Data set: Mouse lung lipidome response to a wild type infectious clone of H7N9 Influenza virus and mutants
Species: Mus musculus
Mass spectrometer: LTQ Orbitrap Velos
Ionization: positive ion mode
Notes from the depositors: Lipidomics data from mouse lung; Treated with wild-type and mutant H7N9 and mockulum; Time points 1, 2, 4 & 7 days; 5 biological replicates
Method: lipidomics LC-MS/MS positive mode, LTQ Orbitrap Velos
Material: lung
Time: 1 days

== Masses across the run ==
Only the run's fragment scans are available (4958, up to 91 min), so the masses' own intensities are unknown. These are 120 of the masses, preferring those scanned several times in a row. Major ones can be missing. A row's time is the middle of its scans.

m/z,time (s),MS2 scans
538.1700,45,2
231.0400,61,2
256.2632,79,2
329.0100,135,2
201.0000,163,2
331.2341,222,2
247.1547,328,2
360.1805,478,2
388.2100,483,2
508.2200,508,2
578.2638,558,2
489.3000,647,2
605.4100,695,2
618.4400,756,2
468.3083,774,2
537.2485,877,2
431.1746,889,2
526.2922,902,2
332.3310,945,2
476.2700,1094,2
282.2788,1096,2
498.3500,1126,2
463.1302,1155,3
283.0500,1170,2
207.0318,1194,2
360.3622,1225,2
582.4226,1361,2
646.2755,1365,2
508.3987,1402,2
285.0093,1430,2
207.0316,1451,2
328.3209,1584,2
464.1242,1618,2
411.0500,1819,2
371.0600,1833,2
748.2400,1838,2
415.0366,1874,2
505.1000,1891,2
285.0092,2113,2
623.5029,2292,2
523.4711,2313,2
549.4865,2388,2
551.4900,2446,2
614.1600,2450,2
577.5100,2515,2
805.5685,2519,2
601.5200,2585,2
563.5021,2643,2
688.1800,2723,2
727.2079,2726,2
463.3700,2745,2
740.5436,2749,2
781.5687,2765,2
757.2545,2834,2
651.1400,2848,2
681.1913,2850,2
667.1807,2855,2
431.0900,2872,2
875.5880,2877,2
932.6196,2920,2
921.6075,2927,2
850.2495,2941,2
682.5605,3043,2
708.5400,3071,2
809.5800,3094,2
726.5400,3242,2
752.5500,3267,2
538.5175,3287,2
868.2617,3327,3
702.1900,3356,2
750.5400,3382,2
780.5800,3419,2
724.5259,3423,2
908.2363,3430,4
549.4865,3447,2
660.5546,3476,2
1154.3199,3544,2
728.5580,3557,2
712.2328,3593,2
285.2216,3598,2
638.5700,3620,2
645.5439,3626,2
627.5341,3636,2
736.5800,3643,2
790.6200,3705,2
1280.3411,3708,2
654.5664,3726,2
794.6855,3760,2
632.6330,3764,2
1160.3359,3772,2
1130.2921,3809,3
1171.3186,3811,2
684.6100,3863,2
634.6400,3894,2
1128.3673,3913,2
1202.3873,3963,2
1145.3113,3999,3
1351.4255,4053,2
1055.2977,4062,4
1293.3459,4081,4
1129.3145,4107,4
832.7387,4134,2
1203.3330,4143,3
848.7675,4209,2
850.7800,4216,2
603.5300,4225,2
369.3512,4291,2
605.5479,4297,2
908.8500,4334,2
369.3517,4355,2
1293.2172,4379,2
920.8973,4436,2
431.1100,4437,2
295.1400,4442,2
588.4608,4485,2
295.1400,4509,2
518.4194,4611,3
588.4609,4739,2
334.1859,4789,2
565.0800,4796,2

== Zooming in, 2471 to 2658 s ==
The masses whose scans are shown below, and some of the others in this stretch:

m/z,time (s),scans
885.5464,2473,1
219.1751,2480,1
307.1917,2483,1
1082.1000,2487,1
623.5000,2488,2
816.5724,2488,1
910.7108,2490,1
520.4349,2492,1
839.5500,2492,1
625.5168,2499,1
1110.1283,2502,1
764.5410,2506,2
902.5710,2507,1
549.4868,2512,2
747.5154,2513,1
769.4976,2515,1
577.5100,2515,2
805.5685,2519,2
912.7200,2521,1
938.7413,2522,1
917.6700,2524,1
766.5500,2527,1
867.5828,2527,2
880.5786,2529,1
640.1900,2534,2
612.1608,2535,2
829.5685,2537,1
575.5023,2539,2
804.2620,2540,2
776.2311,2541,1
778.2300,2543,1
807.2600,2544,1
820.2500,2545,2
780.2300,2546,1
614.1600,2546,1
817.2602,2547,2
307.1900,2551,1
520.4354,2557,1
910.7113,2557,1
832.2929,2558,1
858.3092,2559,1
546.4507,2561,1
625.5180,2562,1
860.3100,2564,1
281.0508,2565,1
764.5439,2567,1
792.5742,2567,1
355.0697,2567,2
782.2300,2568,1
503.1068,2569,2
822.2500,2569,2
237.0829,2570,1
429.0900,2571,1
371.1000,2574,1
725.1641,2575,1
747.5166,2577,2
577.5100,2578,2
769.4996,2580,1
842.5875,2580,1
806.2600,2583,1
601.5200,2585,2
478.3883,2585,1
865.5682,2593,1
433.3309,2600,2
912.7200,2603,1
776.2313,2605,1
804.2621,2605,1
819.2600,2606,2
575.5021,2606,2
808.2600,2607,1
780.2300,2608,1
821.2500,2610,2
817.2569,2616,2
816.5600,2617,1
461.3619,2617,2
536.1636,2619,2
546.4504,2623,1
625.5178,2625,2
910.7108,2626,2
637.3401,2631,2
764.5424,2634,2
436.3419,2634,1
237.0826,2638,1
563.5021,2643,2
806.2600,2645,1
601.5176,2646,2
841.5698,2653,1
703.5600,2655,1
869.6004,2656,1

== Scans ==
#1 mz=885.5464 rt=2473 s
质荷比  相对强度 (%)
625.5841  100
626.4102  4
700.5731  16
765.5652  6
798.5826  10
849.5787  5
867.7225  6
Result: Likely formula C47H81O13P ([M+H]+, ion C47H82O13P+). Likely class: Glycerophospholipids. This scan alone may not settle the call.

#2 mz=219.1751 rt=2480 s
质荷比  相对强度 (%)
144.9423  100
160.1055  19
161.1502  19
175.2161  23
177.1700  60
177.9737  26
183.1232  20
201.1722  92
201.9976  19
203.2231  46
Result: No annotation.

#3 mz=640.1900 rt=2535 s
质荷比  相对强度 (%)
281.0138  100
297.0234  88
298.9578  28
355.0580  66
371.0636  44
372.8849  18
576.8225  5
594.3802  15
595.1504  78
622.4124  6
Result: Likely siloxane background ion. This scan alone may not settle the call.

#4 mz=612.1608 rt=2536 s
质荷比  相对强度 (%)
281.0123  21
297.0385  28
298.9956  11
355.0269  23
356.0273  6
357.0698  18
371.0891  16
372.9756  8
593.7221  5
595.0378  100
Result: Likely siloxane background ion. This scan alone may not settle the call.

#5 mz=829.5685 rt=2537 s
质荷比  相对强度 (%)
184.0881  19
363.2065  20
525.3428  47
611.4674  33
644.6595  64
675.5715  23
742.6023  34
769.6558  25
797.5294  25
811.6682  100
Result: Tentative composition C44H82N2O10P+.

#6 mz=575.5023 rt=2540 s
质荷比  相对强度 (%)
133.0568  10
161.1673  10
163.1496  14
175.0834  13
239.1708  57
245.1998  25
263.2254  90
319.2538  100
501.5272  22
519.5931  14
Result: The ion is C37H67O4+. This scan alone may not settle the call.

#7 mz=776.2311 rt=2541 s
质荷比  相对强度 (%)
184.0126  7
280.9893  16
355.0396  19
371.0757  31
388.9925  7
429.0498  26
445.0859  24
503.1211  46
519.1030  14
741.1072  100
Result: Likely siloxane background ion. This scan alone may not settle the call.

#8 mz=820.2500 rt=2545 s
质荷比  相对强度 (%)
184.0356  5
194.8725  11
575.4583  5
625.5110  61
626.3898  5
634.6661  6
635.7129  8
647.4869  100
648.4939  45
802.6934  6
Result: Tentative composition C34H46NO22+. Some main peaks are unassigned, so the spectrum may be mixed.

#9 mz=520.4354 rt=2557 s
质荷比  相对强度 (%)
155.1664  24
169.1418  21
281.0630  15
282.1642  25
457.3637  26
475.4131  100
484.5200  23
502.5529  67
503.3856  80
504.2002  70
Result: Tentative composition C32H58NO4+. Some main peaks are unassigned, so the spectrum may be mixed.

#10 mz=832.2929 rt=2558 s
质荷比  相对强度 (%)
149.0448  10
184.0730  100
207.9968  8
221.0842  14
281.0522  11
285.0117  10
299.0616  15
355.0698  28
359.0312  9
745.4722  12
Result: No annotation.

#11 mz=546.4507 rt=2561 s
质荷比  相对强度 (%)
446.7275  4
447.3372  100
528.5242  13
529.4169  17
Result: Tentative composition C34H60NO4+. This scan alone may not settle the call.

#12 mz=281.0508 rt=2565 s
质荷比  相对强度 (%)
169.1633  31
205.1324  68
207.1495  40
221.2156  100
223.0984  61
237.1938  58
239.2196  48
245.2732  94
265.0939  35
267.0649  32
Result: No confident match or formula.

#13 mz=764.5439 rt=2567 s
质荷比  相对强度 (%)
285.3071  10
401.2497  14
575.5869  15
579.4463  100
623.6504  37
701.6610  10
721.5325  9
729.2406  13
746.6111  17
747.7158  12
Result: Tentative composition C40H79NO10P+.

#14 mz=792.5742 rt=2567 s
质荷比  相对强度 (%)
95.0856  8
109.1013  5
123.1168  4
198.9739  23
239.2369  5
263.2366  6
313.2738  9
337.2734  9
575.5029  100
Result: Tentative composition C42H83NO10P+.
Peaks: m/z 575.5029 C37H67O4+; m/z 337.2734 C21H37O3+; m/z 313.2738 C19H37O3+; m/z 263.2366 C18H31O+; m/z 239.2369 C16H31O+; m/z 123.1168 C9H15+; m/z 109.1013 C8H13+; m/z 95.0856 C7H11+

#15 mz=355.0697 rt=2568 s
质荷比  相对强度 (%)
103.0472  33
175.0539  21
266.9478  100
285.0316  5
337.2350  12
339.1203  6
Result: Likely siloxane background ion. This scan alone may not settle the call.

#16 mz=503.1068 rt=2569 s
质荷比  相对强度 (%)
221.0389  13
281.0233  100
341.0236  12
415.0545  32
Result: Likely siloxane background ion. This scan alone may not settle the call.

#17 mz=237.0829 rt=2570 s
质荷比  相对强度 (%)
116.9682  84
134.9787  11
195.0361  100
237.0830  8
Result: Likely inorganic or metal-containing ion.

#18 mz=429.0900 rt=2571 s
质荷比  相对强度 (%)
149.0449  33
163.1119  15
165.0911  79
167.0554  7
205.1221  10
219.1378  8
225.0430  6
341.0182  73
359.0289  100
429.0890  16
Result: Likely siloxane background ion.

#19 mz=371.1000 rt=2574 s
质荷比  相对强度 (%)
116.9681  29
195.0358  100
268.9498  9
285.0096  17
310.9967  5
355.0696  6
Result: Likely siloxane background ion. This scan alone may not settle the call.

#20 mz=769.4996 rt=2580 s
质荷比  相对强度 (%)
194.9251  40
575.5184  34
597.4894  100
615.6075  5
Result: Tentative composition C40H75NaO10P+.
Peaks: m/z 597.4894 C39H65O4+

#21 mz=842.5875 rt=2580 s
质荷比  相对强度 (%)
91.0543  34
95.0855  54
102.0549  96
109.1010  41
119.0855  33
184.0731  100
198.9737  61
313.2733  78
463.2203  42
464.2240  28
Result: Low-mass fragments fit 119.0855 C9H11+, 109.1010 C8H13+, 102.0549 C4H8NO2+, 95.0855 C7H11+, 91.0543 C7H7+. Commonly read as 91.0543 (benzyl or tropylium), though other structures fit.

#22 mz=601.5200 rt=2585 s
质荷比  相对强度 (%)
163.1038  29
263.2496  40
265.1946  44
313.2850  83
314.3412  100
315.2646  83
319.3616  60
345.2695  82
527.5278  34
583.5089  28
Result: Tentative composition C39H69O4+. This scan alone may not settle the call. Some main peaks are unassigned, so the spectrum may be mixed.

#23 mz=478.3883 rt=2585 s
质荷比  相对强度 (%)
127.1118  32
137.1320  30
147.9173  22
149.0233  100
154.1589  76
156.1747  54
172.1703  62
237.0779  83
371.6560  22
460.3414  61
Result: Low-mass fragments fit 172.1703 C10H22NO+, 156.1747 C10H22N+, 154.1589 C10H20N+, 137.1320 C10H17+, 127.1118 C8H15O+.

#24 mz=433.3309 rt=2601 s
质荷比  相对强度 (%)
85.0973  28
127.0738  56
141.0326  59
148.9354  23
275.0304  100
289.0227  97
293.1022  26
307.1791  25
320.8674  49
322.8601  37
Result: Tentative composition C27H45O4+. This scan alone may not settle the call. Some main peaks are unassigned, so the spectrum may be mixed.

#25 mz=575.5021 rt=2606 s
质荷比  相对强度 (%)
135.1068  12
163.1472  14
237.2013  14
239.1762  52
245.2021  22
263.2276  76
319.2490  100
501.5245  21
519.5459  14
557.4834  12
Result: The ion is C37H67O4+. This scan alone may not settle the call.

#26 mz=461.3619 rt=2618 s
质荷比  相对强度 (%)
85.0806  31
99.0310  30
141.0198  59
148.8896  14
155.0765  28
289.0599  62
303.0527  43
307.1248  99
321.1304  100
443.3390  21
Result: The ion is C29H49O4+. This scan alone may not settle the call. Some main peaks are unassigned, so the spectrum may be mixed.

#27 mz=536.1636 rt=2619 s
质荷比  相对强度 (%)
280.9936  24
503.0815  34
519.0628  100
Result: Likely siloxane background ion. This scan alone may not settle the call.

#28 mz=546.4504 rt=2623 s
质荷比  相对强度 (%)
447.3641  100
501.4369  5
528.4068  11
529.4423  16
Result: Tentative composition C34H60NO4+. This scan alone may not settle the call.
Peaks: m/z 447.3641 C32H47O+

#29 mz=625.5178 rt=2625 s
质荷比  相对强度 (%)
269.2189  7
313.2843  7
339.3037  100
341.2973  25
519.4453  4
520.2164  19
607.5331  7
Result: Likely formula C41H70O5 ([M+H-H2O]+, ion C41H69O4+). Likely class: Glycerolipids. This scan alone may not settle the call.
Peaks: m/z 339.3037 C25H39+

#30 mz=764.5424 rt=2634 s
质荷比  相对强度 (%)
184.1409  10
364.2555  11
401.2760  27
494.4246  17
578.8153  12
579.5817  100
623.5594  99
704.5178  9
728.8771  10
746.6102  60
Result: The ion is C40H79NO10P+. This scan alone may not settle the call.

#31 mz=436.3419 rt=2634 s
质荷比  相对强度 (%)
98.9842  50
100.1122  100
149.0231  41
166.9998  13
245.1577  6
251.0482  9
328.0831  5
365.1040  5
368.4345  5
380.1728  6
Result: Tentative composition C26H46NO4+. Another ion of the same compound would help confirm this.
Peaks: m/z 149.0231 C8H5O3+

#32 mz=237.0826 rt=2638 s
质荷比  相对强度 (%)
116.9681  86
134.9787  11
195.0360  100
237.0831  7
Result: Likely inorganic or metal-containing ion.

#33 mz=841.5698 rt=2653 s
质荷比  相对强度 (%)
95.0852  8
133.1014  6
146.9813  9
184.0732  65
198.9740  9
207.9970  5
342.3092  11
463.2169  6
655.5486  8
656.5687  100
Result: Low-mass fragments fit 133.1014 C10H13+, 95.0852 C7H11+.

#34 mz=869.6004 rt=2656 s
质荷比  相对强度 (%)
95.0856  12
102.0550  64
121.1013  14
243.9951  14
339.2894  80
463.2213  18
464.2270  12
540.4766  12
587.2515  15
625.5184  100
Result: Low-mass fragments fit 121.1013 C9H13+, 102.0550 C4H8NO2+, 95.0856 C7H11+.

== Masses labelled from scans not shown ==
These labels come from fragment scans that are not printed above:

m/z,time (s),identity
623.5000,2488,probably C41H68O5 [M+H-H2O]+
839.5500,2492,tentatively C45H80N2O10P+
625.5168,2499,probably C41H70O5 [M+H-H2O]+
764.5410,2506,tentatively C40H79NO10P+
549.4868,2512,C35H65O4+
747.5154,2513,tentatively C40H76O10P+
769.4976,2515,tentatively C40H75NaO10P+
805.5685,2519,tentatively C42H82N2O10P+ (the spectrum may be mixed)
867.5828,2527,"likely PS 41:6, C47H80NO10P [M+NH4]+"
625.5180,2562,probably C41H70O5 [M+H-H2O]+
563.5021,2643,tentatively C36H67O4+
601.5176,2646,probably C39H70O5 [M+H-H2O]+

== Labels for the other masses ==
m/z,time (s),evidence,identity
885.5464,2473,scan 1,probably C47H81O13P [M+H]+
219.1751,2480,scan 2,unassigned
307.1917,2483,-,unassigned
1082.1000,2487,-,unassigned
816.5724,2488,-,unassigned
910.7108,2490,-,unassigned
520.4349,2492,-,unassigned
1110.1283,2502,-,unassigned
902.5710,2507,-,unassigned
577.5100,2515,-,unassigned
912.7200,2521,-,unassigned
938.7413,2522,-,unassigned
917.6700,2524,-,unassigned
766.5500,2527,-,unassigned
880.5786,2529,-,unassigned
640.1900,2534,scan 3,probably a siloxane background ion
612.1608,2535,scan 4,probably a siloxane background ion
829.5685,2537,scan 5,tentatively C44H82N2O10P+
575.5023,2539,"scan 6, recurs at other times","probably C37H67O4+ (perhaps background, or a peak's tail)"
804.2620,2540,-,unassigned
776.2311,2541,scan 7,probably a siloxane background ion
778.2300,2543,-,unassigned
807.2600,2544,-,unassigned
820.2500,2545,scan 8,tentatively C34H46NO22+ (the spectrum may be mixed)
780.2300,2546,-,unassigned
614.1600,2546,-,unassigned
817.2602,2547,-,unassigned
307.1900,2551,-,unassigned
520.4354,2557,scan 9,tentatively C32H58NO4+ (the spectrum may be mixed)
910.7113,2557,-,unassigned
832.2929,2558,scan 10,unassigned
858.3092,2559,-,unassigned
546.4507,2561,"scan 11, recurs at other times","tentatively C34H60NO4+ (perhaps background, or a peak's tail)"
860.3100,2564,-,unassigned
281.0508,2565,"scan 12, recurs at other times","unassigned (perhaps background, or a peak's tail)"
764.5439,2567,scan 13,tentatively C40H79NO10P+
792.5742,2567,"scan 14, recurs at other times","tentatively C42H83NO10P+ (perhaps background, or a peak's tail)"
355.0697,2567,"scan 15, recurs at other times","probably a siloxane background ion (perhaps background, or a peak's tail)"
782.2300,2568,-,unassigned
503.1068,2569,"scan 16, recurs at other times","probably a siloxane background ion (perhaps background, or a peak's tail)"
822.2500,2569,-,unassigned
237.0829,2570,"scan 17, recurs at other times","probably an inorganic or metal-containing ion (perhaps background, or a peak's tail)"
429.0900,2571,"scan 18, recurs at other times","probably a siloxane background ion (perhaps background, or a peak's tail)"
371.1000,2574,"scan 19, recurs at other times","probably a siloxane background ion (perhaps background, or a peak's tail)"
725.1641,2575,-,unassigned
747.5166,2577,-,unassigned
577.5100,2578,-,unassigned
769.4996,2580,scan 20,tentatively C40H75NaO10P+
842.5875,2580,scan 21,unassigned
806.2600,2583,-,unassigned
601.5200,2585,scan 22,tentatively C39H69O4+ (the spectrum may be mixed)
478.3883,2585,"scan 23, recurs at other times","unassigned (perhaps background, or a peak's tail)"
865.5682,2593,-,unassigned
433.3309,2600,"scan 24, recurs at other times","tentatively C27H45O4+ (the spectrum may be mixed) (perhaps background, or a peak's tail)"
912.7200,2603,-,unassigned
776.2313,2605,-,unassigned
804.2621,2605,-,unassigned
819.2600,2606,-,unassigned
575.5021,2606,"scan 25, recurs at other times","probably C37H67O4+ (perhaps background, or a peak's tail)"
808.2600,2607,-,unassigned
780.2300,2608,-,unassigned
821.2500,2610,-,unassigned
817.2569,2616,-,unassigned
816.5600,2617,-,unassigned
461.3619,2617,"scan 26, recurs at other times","probably C29H49O4+ (the spectrum may be mixed) (perhaps background, or a peak's tail)"
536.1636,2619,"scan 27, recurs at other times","probably a siloxane background ion (perhaps background, or a peak's tail)"
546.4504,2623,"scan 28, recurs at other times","tentatively C34H60NO4+ (perhaps background, or a peak's tail)"
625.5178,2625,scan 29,probably C41H70O5 [M+H-H2O]+
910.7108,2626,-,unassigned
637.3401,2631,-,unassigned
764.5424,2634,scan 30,probably C40H79NO10P+
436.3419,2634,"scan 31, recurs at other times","tentatively C26H46NO4+ (perhaps background, or a peak's tail)"
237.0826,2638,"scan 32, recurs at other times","probably an inorganic or metal-containing ion (perhaps background, or a peak's tail)"
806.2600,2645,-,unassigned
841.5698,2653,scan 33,unassigned
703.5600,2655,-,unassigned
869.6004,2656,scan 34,unassigned